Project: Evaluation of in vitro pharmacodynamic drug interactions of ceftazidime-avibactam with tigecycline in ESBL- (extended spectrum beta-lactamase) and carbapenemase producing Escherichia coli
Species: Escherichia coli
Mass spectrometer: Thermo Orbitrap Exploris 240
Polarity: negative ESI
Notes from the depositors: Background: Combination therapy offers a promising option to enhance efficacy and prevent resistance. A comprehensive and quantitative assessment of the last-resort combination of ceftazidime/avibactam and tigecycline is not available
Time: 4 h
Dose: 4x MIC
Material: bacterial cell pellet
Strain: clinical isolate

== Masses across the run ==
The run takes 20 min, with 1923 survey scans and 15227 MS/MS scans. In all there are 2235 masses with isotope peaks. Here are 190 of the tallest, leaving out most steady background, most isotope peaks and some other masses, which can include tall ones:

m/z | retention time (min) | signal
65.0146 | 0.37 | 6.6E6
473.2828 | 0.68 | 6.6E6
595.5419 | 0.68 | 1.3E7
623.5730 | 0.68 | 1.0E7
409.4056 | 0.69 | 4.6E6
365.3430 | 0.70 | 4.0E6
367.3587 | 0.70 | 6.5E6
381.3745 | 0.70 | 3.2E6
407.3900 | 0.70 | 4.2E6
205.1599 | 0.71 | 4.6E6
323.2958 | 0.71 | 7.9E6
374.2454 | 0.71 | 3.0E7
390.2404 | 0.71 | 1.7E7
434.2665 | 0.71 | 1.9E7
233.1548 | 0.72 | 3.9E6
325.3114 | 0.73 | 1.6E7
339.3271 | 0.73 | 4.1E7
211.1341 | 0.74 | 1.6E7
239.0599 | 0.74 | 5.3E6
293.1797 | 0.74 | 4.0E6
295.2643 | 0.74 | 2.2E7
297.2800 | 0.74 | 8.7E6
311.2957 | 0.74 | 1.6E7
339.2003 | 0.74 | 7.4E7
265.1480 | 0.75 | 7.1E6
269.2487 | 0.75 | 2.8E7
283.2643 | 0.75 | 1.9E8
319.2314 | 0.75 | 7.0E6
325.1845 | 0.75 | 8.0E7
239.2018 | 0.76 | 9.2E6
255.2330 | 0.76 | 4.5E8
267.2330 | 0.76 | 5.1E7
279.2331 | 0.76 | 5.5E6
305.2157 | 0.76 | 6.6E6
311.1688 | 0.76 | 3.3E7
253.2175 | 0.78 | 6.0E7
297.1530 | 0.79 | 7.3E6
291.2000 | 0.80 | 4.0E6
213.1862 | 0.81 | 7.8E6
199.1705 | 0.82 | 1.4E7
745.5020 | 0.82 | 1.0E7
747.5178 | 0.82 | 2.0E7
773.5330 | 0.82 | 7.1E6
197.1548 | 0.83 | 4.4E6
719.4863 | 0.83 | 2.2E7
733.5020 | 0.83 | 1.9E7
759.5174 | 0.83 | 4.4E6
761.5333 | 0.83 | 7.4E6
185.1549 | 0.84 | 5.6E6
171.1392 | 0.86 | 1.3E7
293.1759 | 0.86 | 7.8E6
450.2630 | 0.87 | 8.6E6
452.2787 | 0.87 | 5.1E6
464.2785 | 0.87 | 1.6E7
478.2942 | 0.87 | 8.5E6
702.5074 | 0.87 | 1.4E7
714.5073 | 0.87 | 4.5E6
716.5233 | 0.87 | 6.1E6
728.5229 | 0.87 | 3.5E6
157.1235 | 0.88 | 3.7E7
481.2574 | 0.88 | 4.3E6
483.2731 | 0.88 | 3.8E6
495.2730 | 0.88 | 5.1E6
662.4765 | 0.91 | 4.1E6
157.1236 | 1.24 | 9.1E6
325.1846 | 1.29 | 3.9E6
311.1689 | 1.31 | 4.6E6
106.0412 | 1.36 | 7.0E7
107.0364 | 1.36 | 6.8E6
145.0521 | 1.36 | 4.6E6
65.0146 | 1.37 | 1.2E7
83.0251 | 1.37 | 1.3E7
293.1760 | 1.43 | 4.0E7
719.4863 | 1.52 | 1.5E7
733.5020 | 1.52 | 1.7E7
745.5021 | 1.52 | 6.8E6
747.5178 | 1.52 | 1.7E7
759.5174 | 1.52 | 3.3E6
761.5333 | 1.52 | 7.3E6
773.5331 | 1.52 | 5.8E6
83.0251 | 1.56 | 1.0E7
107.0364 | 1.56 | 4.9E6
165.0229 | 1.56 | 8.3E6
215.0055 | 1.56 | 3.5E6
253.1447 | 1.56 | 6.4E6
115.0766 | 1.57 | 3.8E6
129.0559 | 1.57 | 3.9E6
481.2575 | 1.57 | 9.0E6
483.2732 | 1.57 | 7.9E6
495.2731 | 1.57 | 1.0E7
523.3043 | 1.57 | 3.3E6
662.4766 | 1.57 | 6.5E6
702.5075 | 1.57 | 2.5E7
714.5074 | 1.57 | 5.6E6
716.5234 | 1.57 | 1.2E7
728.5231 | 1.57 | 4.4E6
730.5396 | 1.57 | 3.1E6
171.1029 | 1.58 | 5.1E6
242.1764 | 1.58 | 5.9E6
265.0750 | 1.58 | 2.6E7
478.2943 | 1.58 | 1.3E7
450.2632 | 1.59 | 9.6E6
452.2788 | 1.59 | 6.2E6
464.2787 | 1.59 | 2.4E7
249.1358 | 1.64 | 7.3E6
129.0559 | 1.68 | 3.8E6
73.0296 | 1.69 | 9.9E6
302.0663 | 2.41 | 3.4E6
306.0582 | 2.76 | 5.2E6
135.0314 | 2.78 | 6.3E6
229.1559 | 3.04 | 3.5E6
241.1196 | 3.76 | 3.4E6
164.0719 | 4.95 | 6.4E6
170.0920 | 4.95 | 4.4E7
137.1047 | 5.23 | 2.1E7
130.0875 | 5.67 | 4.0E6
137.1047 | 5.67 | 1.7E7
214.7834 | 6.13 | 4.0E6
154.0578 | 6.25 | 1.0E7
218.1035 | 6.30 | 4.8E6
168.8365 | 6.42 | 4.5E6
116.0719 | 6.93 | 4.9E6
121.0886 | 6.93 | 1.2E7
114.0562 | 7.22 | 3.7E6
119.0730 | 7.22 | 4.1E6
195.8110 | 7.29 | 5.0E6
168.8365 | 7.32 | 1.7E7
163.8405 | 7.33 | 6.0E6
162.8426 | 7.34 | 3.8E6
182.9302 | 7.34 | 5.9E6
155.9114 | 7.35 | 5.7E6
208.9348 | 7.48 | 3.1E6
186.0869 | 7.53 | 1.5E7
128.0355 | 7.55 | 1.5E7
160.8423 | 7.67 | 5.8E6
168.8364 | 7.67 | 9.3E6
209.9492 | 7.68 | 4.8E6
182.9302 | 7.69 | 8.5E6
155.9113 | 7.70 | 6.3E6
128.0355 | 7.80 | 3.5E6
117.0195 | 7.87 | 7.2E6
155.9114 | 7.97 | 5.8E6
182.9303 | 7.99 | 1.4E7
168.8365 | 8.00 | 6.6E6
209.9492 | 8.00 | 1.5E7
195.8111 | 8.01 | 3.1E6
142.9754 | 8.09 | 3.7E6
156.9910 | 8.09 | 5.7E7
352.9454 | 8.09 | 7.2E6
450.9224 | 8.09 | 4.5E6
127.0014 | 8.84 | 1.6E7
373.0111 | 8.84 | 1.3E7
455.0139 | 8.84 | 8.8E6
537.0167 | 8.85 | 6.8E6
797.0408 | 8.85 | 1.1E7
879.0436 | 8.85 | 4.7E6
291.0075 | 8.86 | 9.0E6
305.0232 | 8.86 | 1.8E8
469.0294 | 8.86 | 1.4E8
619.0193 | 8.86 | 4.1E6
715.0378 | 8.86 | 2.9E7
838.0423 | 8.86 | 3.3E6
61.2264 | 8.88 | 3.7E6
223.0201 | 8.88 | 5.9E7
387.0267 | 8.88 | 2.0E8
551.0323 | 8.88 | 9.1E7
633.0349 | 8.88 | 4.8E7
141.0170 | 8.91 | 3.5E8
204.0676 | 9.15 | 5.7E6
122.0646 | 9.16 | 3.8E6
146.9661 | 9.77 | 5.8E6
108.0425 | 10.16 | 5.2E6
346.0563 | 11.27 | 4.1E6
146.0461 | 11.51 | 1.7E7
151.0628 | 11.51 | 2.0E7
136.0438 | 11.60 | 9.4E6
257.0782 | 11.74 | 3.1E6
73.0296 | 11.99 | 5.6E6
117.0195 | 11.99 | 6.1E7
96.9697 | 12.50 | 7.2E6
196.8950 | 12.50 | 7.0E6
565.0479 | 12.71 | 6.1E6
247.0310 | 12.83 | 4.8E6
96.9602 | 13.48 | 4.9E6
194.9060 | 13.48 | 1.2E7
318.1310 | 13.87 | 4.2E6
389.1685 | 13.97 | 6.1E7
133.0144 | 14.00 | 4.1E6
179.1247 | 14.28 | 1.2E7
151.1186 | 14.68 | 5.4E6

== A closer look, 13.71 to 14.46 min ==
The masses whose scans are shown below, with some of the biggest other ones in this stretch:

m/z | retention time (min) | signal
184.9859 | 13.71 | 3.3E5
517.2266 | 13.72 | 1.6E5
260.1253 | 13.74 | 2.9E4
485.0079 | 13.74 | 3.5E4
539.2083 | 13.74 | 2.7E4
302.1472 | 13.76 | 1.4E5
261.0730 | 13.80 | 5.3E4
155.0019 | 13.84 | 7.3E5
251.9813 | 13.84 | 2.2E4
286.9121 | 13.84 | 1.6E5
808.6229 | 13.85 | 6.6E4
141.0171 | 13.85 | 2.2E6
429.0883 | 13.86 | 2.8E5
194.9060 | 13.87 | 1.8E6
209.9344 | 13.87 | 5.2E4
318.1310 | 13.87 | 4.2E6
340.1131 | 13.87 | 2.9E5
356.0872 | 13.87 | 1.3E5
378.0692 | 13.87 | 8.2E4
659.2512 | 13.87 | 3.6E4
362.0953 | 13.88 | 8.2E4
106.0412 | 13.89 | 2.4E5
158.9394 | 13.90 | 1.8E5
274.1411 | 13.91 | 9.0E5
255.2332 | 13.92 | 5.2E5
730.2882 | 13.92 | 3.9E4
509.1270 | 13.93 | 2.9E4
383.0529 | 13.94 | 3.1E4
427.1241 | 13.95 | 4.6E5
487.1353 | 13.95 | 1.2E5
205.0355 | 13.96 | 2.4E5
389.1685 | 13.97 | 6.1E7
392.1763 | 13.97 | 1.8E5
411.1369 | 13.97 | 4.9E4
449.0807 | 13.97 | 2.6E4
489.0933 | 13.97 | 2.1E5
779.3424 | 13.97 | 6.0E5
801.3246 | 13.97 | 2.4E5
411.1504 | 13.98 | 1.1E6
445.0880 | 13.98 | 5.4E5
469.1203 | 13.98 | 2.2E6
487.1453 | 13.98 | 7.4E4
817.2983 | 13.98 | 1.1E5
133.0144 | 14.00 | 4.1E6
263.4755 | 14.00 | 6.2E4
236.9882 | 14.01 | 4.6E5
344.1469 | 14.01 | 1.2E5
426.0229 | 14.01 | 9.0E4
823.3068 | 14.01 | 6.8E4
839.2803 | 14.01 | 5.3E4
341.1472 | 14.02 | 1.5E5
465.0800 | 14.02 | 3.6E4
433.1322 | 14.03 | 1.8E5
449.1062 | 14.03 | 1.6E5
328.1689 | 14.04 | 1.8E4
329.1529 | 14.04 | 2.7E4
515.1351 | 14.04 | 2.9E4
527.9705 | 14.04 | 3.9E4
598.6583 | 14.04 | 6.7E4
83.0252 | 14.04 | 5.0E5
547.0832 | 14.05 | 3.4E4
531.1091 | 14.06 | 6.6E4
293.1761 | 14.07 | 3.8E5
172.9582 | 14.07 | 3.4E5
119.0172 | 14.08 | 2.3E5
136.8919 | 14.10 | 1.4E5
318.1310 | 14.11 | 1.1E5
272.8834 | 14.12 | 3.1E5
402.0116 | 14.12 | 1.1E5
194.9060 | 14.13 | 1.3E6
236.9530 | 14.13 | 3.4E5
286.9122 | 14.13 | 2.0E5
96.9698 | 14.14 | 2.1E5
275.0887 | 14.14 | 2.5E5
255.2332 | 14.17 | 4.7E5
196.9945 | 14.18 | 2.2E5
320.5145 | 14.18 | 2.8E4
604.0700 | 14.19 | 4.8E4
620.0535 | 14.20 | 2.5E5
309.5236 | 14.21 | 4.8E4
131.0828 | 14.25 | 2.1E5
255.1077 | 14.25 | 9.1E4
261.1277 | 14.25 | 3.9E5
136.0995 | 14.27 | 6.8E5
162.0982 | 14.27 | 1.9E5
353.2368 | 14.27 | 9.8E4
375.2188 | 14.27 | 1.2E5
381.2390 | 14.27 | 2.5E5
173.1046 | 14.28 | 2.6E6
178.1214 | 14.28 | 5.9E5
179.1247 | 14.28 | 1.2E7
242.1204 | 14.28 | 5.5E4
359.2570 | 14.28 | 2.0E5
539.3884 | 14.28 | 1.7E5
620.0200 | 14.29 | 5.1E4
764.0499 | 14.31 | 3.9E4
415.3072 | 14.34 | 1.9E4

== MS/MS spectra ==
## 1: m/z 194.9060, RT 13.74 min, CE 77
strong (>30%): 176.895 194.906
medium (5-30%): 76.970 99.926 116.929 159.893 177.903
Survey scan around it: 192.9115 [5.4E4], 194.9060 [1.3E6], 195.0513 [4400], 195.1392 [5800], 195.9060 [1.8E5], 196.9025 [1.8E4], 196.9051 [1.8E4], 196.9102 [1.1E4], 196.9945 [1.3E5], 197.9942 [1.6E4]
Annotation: Reads as inorganic or metal-containing ion.

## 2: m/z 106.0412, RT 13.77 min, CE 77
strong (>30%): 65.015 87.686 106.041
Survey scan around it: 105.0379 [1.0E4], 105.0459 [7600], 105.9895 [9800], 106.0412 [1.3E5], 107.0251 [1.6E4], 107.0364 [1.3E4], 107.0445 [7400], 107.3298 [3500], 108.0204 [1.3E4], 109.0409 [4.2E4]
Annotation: Likely formula C5H5N3 ([M-H]-, ion C5H4N3-). A better scan would help confirm this.
Fragment ions: 65.015 = C3HN2- loss of C2H3N | 106.041 = precursor

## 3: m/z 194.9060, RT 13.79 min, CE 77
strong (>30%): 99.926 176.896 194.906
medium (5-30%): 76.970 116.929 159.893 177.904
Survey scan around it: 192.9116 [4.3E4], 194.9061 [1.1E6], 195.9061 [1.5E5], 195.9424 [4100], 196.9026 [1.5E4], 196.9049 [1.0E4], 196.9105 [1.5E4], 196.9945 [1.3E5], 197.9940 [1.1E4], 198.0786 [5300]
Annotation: Reads as inorganic or metal-containing ion.

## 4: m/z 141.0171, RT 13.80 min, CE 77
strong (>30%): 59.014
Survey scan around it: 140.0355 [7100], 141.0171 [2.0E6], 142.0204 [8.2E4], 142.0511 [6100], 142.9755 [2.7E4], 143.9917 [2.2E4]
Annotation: Best ion formula, uncertain: C4H6NaO4-. This ion alone may not settle the call.
Fragment ions: 59.014 = C2H3O2- loss of C2H3NaO2

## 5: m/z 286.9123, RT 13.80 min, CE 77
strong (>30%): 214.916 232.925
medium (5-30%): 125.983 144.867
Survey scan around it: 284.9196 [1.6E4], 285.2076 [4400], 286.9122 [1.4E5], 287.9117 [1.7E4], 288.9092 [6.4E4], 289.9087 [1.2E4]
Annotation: Reads as inorganic or metal-containing ion.

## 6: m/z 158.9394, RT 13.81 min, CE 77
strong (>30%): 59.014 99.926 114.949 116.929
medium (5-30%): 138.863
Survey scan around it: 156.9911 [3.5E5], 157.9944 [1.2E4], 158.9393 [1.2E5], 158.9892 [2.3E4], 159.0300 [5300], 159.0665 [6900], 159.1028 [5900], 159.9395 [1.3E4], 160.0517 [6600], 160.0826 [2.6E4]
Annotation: Reads as inorganic or metal-containing ion.

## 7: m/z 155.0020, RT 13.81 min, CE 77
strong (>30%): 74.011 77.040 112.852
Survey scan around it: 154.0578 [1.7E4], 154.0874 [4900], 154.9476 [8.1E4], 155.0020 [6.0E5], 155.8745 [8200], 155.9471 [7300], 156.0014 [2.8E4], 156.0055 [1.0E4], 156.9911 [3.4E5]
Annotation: Ion formula C3H7O5S-; adduct and structure open. A better scan would help confirm this.

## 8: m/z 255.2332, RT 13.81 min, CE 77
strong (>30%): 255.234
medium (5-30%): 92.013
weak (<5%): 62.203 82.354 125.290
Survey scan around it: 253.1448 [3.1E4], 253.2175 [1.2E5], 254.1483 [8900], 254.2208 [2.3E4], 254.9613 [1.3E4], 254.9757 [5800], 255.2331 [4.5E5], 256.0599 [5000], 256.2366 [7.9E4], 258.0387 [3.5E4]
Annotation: Ion formula C16H31O2-; adduct and structure open. A better scan would help confirm this.

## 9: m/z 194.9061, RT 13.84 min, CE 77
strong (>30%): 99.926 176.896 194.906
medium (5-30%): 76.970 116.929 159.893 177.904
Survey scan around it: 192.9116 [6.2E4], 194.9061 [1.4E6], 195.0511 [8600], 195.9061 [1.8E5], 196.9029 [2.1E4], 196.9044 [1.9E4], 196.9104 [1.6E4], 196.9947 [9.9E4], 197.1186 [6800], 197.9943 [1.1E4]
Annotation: Reads as inorganic or metal-containing ion.

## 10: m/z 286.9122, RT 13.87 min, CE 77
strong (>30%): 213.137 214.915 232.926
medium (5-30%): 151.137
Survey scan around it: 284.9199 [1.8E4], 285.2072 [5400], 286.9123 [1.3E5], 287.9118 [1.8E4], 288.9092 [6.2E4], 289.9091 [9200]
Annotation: Reads as inorganic or metal-containing ion.

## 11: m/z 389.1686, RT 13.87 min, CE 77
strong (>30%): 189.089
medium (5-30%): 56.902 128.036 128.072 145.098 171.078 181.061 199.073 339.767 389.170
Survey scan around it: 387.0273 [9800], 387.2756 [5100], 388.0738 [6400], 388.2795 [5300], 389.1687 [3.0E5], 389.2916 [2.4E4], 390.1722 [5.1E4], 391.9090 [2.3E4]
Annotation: Likely alanyl-gamma-glutamyl-meso-diaminopimelic acid, CC(N)C(=O)NC(CCC(=O)NC(CCCC(N)C(=O)O)C(=O)O)C(=O)O or a close isomer (C15H26N4O8, [M-H]-).
Fragment ions: 128.036 = C5H6NO3- | 128.072 = C6H10NO2- | 145.098 = C6H13N2O2- | 171.078 = C7H11N2O3- | 181.061 = C8H9N2O3- | 189.089 = C7H13N2O4- | 199.073 = C8H11N2O4- | 389.170 = precursor

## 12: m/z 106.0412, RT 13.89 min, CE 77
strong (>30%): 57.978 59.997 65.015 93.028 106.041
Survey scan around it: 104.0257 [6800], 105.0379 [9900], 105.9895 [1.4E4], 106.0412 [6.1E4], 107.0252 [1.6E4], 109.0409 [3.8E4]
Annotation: Likely formula C5H5N3 ([M-H]-, ion C5H4N3-).

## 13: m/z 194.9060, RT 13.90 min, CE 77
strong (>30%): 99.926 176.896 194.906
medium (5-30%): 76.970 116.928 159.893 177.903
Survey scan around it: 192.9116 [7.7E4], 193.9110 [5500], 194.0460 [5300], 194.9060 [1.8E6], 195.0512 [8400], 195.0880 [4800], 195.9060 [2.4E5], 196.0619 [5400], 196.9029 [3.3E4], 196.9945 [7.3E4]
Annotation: Reads as inorganic or metal-containing ion.

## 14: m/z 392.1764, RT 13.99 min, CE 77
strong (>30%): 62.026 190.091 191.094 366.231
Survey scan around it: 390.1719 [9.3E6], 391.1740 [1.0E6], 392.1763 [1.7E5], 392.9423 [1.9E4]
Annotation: Best ion formula, uncertain: C18H26N5O3S-.
Fragment ions: 62.026 = CH4NO2- | 190.091 = C8H16NO2S- | 191.094 = C9H11N4O-
Structure candidates for C18H27N5O3S [M-H]-, most likely first: C=CC(C)CC(NS(C)(=O)=O)=C(C)Cc1nc2c(CCC)[nH]nc2c(=O)[nH]1, p=0.10 | other, p=0.90

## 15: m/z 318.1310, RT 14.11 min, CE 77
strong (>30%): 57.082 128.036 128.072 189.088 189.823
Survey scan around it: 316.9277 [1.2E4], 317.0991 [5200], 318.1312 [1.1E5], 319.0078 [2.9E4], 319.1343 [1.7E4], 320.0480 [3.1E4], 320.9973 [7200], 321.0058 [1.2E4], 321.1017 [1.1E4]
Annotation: Best ion formula, uncertain: C12H20N3O7-. Likely class: Carboxylic acids and derivatives.
Fragment ions: 128.036 = C5H6NO3- | 128.072 = C6H10NO2- | 189.088 = C7H13N2O4-

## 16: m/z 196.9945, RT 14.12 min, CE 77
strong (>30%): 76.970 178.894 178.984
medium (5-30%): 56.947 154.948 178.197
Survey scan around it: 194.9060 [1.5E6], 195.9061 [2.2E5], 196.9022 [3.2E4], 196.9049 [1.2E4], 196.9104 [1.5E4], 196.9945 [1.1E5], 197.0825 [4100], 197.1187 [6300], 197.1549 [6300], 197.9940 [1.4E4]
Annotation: Reads as inorganic or metal-containing ion.

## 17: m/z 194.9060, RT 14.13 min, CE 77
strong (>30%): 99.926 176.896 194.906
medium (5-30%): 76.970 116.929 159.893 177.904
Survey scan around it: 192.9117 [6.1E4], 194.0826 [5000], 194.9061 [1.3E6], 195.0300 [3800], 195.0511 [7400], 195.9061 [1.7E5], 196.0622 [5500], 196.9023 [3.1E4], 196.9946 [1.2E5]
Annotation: Reads as inorganic or metal-containing ion.

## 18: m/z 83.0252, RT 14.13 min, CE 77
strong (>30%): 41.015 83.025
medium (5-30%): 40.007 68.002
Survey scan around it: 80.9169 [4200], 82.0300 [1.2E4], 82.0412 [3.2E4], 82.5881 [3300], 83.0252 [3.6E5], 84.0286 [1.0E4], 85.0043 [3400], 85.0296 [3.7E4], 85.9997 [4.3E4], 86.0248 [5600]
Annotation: Likely formula C3H4N2O ([M-H]-, ion C3H3N2O-).
Fragment ions: 68.002 = C2N2O-• | 83.025 = precursor
Structure candidates for C3H4N2O [M-H]-, most likely first: N-cyanoacetamide, CC(=O)NC#N, p=0.43 | other, p=0.57

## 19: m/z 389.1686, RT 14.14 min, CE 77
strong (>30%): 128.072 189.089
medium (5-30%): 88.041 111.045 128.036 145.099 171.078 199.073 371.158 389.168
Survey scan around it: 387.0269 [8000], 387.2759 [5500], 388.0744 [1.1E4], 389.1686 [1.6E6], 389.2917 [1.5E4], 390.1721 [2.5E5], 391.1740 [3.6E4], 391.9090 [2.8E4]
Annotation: Likely alanyl-gamma-glutamyl-meso-diaminopimelic acid, CC(N)C(=O)NC(CCC(=O)NC(CCCC(N)C(=O)O)C(=O)O)C(=O)O or a close isomer (C15H26N4O8, [M-H]-).
Fragment ions: 88.041 = C3H6NO2- | 111.045 = C6H7O2- | 128.036 = C5H6NO3- | 128.072 = C6H10NO2- | 145.099 = C6H13N2O2- | 171.078 = C7H11N2O3- | 189.089 = C7H13N2O4- | 199.073 = C8H11N2O4- | 371.158 = C15H23N4O7- loss of H2O | 389.168 = precursor

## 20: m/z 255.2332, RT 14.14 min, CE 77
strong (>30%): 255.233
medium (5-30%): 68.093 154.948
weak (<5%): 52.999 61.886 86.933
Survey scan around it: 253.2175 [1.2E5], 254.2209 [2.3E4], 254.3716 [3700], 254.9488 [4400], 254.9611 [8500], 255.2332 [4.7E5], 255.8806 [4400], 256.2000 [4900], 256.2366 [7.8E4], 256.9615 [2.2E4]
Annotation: Ion formula C16H31O2-; adduct and structure open.

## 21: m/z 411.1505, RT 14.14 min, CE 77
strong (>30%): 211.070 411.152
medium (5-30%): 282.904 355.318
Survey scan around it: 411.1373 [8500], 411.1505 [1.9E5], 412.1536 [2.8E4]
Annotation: This mass peaks at the same time as that of scan 11, and together they fit one molecule, C15H26N4O8, as [M-H]- there and [M+Na-2H]- here. Likely alanyl-gamma-glutamyl-meso-diaminopimelic acid, CC(N)C(=O)NC(CCC(=O)NC(CCCC(N)C(=O)O)C(=O)O)C(=O)O or a close isomer (C15H26N4O8, [M+Na-2H]-). This ion alone may not settle the call.
Fragment ions: 211.070 = C7H12N2NaO4- | 411.152 = precursor

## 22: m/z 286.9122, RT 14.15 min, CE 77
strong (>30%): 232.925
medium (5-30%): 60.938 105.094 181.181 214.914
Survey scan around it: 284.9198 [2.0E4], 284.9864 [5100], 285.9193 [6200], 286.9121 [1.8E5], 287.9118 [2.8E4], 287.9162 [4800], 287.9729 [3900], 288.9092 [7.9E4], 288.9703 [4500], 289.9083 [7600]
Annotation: Reads as inorganic or metal-containing ion.

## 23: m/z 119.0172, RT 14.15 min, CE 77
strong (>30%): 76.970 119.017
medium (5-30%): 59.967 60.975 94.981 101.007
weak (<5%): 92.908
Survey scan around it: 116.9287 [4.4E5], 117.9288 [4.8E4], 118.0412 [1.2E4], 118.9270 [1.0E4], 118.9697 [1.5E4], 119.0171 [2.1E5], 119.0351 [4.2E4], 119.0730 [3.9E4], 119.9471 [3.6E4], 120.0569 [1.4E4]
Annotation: Best ion formula, uncertain: C4H7O2S-. Likely class: Sulfonyls.
Fragment ions: 60.975 = CHOS- loss of C3H6O | 76.970 = CHO2S- loss of C3H6 | 101.007 = C4H5OS- loss of H2O | 119.017 = precursor

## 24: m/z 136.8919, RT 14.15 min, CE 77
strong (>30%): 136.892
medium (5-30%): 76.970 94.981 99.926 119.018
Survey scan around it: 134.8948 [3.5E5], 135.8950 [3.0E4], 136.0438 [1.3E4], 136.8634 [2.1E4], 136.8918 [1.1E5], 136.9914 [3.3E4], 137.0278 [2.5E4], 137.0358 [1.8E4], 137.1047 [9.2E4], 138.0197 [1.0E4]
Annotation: Reads as inorganic or metal-containing ion. The spectrum may be mixed.

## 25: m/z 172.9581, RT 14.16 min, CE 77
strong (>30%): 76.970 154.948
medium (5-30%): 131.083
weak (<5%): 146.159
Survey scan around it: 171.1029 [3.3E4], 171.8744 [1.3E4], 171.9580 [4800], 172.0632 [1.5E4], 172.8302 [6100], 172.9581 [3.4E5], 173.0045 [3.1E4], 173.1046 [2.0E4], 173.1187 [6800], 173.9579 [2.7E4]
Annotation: Best ion formula, uncertain: C2H5O5S2-. A better scan would help confirm this.
Fragment ions: 76.970 = CHO2S- loss of CH4O3S | 154.948 = C2H3O4S2- loss of H2O

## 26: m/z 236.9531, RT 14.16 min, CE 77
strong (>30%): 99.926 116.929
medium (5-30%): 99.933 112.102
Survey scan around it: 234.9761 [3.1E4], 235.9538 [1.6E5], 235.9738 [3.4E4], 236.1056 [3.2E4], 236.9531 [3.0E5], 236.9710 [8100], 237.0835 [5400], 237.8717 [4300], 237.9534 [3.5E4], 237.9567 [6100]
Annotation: Reads as inorganic or metal-containing ion. A better scan would help confirm this.

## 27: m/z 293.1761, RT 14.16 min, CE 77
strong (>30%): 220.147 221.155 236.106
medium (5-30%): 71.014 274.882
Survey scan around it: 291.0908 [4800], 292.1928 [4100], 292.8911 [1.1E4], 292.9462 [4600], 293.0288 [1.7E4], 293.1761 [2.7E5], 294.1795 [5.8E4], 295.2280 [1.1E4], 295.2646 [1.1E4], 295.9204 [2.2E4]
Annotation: The ion is best explained as C17H25O4-.
Fragment ions: 71.014 = C3H3O2- | 220.147 = C14H20O2-• | 221.155 = C14H21O2- loss of C3H4O2 | 236.106 = C13H16O4-•

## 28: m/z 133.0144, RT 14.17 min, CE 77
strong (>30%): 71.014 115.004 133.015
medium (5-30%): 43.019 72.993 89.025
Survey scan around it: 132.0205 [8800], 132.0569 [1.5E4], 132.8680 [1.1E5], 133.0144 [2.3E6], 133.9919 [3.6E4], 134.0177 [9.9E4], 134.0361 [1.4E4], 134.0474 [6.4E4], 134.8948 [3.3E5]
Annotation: Neutral formula C4H6O5 ([M-H]-); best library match Malic acid, SMILES O=C(O)CC(O)C(=O)O. Belongs to Organic acids and derivatives / Hydroxy acids and derivatives.
Fragment ions: 43.019 = C2H3O- loss of C2H2O4 | 71.014 = C3H3O2- loss of CH2O3 | 72.993 = C2HO3- loss of C2H4O2 | 89.025 = C3H5O3- loss of CO2 | 115.004 = C4H3O4- loss of H2O | 133.015 = precursor

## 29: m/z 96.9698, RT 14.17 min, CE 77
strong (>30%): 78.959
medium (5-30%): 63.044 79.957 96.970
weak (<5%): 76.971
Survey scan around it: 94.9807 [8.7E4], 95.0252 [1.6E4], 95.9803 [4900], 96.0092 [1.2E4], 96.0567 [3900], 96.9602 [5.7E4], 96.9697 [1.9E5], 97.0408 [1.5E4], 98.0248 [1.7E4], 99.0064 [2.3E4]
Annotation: Best ion formula, uncertain: CH2ClO3-. A better scan would help confirm this.
Fragment ions: 78.959 = CClO2- loss of H2O | 96.970 = precursor
Structure candidates for CH3ClO3 [M-H]-, most likely first: chloromethanetriol, OC(O)(O)Cl, p=0.23 | other, p=0.77

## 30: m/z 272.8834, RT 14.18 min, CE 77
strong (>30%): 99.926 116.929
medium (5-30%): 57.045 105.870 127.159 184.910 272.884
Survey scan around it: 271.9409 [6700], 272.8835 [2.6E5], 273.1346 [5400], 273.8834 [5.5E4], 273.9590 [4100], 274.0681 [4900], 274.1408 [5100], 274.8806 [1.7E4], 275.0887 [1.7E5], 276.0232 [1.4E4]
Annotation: Reads as inorganic or metal-containing ion.

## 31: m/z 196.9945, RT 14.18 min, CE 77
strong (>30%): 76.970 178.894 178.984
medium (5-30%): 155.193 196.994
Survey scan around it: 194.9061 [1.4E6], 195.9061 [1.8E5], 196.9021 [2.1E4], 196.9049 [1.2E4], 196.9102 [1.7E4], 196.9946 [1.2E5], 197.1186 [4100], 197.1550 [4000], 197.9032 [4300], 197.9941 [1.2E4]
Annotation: Reads as inorganic or metal-containing ion. A better scan would help confirm this.

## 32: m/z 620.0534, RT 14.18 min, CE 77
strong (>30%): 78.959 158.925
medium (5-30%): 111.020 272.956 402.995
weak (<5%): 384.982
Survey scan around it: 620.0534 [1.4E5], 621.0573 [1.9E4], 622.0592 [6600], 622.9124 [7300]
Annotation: Tentatively CC(=O)NC1C(OP(=O)(O)OP(=O)(O)OCC2OC(n3ccc(=O)[nH]c3=O)C(O)C2O)OC(C(=O)O)C(O)C1O (C17H25N3O18P2, [M-H]-).
Fragment ions: 78.959 = O3P- | 111.020 = C4H3N2O2- | 384.982 = C10H10O14P- | 402.995 = C9H13N2O12P2-
Structure candidates for C17H25N3O18P2 [M-H]-, most likely first: CC(=O)NC1C(OP(=O)(O)OP(=O)(O)OCC2OC(n3ccc(=O)[nH]c3=O)C(O)C2O)OC(C(=O)O)C(O)C1O, p=0.69 | CC(=O)NC1C(O)OC(C(=O)OP(=O)(O)OP(=O)(O)OCC2OC(n3ccc(=O)[nH]c3=O)C(O)C2O)C(O)C1O, p=0.05 | CC(=O)NC1C(O)OC(C(=O)OC2C(COP(=O)(O)OP(=O)(O)O)OC(n3ccc(=O)[nH]c3=O)C2O)C(O)C1O, p=0.04 | other, p=0.22

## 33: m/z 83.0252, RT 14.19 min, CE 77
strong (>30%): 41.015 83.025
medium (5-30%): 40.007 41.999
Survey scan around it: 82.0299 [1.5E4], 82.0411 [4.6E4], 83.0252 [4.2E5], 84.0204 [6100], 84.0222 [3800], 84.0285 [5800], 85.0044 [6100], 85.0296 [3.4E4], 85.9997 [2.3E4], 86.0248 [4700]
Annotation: Likely formula C3H4N2O ([M-H]-, ion C3H3N2O-).
Fragment ions: 41.999 = CNO- loss of C2H3N | 83.025 = precursor
Structure candidates for C3H4N2O [M-H]-, most likely first: N-cyanoacetamide, CC(=O)NC#N, p=0.31 | other, p=0.69

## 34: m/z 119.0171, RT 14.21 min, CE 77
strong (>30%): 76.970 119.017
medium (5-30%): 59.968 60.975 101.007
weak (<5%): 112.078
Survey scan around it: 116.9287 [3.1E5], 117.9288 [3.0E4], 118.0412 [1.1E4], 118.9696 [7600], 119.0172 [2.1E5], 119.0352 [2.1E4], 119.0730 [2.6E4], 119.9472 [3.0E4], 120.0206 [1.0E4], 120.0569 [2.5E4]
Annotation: Best ion formula, uncertain: C4H7O2S-. Likely class: Sulfonyls.
Fragment ions: 60.975 = CHOS- loss of C3H6O | 76.970 = CHO2S- loss of C3H6 | 101.007 = C4H5OS- loss of H2O | 119.017 = precursor

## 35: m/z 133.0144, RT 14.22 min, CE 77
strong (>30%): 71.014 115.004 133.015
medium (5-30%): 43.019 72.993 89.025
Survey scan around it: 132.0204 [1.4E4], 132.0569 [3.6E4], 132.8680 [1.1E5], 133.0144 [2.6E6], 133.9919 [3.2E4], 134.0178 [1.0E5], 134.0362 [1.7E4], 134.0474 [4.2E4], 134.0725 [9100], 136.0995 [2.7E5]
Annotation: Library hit: Malic acid; C4H6O5; [M-H]-; O=C(O)CC(O)C(=O)O. Belongs to Hydroxy acids and derivatives.
Fragment ions: 43.019 = C2H3O- loss of C2H2O4 | 71.014 = C3H3O2- loss of CH2O3 | 72.993 = C2HO3- loss of C2H4O2 | 89.025 = C3H5O3- loss of CO2 | 115.004 = C4H3O4- loss of H2O | 133.015 = precursor

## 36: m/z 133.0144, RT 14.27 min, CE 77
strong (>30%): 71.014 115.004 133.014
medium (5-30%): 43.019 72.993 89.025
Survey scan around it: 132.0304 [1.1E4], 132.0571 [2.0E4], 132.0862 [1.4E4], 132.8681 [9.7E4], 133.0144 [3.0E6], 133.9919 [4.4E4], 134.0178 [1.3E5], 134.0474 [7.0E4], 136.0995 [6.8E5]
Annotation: [M-H]- of Malic acid (C4H6O5); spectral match. O=C(O)CC(O)C(=O)O. Compound class: Organic acids and derivatives > Hydroxy acids and derivatives.
Fragment ions: 43.019 = C2H3O- loss of C2H2O4 | 71.014 = C3H3O2- loss of CH2O3 | 72.993 = C2HO3- loss of C2H4O2 | 89.025 = C3H5O3- loss of CO2 | 115.004 = C4H3O4- loss of H2O | 133.014 = precursor

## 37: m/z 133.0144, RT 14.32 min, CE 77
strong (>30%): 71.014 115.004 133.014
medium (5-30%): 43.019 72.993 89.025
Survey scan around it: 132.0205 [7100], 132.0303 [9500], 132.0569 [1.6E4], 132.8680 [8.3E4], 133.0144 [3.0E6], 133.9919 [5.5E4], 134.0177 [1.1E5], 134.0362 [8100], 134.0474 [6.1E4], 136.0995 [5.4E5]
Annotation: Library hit: Malic acid; C4H6O5; [M-H]-; OC(=O)CC(O)C(=O)O. Belongs to Organic acids and derivatives / Hydroxy acids and derivatives.
Fragment ions: 43.019 = C2H3O- loss of C2H2O4 | 71.014 = C3H3O2- loss of CH2O3 | 72.993 = C2HO3- loss of C2H4O2 | 89.025 = C3H5O3- loss of CO2 | 115.004 = C4H3O4- loss of H2O | 133.014 = precursor

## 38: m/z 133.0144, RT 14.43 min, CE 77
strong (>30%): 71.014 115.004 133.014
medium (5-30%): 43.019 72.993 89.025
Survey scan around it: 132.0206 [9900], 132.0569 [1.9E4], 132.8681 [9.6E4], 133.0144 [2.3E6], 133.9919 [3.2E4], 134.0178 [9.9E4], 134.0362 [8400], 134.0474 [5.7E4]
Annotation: [M-H]- of Malic acid (C4H6O5); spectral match. O=C(O)CC(O)C(=O)O. Class: Hydroxy acids and derivatives.
Fragment ions: 43.019 = C2H3O- loss of C2H2O4 | 71.014 = C3H3O2- loss of CH2O3 | 72.993 = C2HO3- loss of C2H4O2 | 89.025 = C3H5O3- loss of CO2 | 115.004 = C4H3O4- loss of H2O | 133.014 = precursor

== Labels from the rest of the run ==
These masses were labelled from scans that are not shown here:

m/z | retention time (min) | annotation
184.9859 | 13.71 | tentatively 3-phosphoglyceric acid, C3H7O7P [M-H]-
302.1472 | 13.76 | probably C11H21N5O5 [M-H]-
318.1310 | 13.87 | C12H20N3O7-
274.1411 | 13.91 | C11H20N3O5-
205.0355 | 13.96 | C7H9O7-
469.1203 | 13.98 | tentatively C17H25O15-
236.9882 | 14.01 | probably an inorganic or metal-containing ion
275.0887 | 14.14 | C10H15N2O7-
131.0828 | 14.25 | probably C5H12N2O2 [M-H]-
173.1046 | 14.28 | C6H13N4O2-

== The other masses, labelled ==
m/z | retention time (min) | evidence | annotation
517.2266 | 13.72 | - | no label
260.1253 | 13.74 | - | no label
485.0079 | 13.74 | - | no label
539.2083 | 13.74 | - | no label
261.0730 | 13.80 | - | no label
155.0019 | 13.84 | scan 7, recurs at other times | probably C3H7O5S- (perhaps background, or a peak's tail)
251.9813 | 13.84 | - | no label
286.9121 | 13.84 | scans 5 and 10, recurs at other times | probably an inorganic or metal-containing ion (perhaps background, or a peak's tail)
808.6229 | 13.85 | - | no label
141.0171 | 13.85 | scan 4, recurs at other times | tentatively C4H6NaO4- (perhaps background, or a peak's tail)
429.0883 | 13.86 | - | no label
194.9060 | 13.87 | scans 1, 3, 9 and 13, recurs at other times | probably an inorganic or metal-containing ion (perhaps background, or a peak's tail)
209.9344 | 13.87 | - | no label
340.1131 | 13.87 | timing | probably [M+Na-2H]- of the molecule that gives 318.1310 (C12H21N3O7)
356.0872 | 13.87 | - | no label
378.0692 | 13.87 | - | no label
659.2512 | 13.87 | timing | probably [2M+Na-2H]- of the molecule that gives 318.1310 (C12H21N3O7)
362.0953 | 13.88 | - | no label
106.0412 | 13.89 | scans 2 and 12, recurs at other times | probably C5H5N3 [M-H]- (perhaps background, or a peak's tail)
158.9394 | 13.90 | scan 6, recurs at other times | probably an inorganic or metal-containing ion (perhaps background, or a peak's tail)
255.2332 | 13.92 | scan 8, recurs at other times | probably C16H31O2- (perhaps background, or a peak's tail)
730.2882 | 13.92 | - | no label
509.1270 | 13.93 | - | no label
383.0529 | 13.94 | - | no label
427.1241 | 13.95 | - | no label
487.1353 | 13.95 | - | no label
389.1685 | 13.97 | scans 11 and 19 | likely alanyl-gamma-glutamyl-meso-diaminopimelic acid or an isomer, C15H26N4O8 [M-H]-
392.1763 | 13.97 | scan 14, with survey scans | probably an isotope peak of 389.1685, and not the ion that its scan alone suggests
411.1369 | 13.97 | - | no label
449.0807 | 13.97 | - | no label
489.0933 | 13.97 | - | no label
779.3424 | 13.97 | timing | probably [2M-H]- of the molecule that gives 389.1685 (C15H26N4O8)
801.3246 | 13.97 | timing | probably [2M+Na-2H]- of the molecule that gives 389.1685 (C15H26N4O8)
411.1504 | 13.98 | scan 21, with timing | probably [M+Na-2H]- of the molecule that gives 389.1685 (C15H26N4O8)
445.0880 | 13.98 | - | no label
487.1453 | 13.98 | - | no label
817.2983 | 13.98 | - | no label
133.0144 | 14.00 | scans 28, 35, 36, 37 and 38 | putatively Malic acid, C4H6O5 [M-H]-
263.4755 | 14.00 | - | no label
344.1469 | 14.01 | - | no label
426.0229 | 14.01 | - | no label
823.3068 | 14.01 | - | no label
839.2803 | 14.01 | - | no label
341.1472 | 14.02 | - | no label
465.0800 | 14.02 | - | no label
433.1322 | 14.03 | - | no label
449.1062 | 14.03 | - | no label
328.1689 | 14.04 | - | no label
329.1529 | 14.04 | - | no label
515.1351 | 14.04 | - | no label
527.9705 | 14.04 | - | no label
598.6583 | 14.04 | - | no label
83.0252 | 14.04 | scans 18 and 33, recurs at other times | probably C3H4N2O [M-H]- (perhaps background, or a peak's tail)
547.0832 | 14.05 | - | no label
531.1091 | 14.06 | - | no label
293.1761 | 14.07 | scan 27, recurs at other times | C17H25O4- (perhaps background, or a peak's tail)
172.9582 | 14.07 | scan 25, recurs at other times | tentatively C2H5O5S2- (perhaps background, or a peak's tail)
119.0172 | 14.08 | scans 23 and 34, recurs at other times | tentatively C4H7O2S- (perhaps background, or a peak's tail)
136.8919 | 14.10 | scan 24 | probably an inorganic or metal-containing ion
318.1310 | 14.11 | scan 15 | tentatively C12H20N3O7-
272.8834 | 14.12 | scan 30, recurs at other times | probably an inorganic or metal-containing ion (perhaps background, or a peak's tail)
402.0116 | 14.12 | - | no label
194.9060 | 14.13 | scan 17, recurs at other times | probably an inorganic or metal-containing ion (perhaps background, or a peak's tail)
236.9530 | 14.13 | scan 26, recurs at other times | probably an inorganic or metal-containing ion (perhaps background, or a peak's tail)
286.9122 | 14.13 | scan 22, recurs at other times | probably an inorganic or metal-containing ion (perhaps background, or a peak's tail)
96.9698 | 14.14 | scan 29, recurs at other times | tentatively CH2ClO3- (perhaps background, or a peak's tail)
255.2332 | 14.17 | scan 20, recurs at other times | probably C16H31O2- (perhaps background, or a peak's tail)
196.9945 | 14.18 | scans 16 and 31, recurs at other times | probably an inorganic or metal-containing ion (perhaps background, or a peak's tail)
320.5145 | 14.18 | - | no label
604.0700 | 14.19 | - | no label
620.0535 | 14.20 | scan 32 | tentatively CC(=O)NC1C(OP(=O)(O)OP(=O)(O)OCC2OC(n3ccc(=O)[nH]c3=O)C(O)C2O)OC(C(=O)O)C(O)C1O, C17H25N3O18P2 [M-H]-
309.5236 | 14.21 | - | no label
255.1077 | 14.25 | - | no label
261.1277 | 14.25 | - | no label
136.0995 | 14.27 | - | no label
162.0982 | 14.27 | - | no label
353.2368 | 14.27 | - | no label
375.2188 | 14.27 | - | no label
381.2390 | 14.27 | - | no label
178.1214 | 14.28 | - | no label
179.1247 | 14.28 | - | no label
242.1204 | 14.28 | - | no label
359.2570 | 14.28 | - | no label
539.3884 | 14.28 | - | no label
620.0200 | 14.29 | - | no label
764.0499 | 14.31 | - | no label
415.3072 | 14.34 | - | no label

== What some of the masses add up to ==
- At 13.87 min, 3 masses probably come from one molecule, C12H21N3O7: 318.1310 [M-H]-, 340.1131 [M+Na-2H]- and 659.2512 [2M+Na-2H]-.
- At 13.97 min, 4 masses probably come from one molecule, likely alanyl-gamma-glutamyl-meso-diaminopimelic acid or an isomer (C15H26N4O8): 389.1685 [M-H]-, 411.1504 [M+Na-2H]-, 779.3424 [2M-H]- and 801.3246 [2M+Na-2H]-.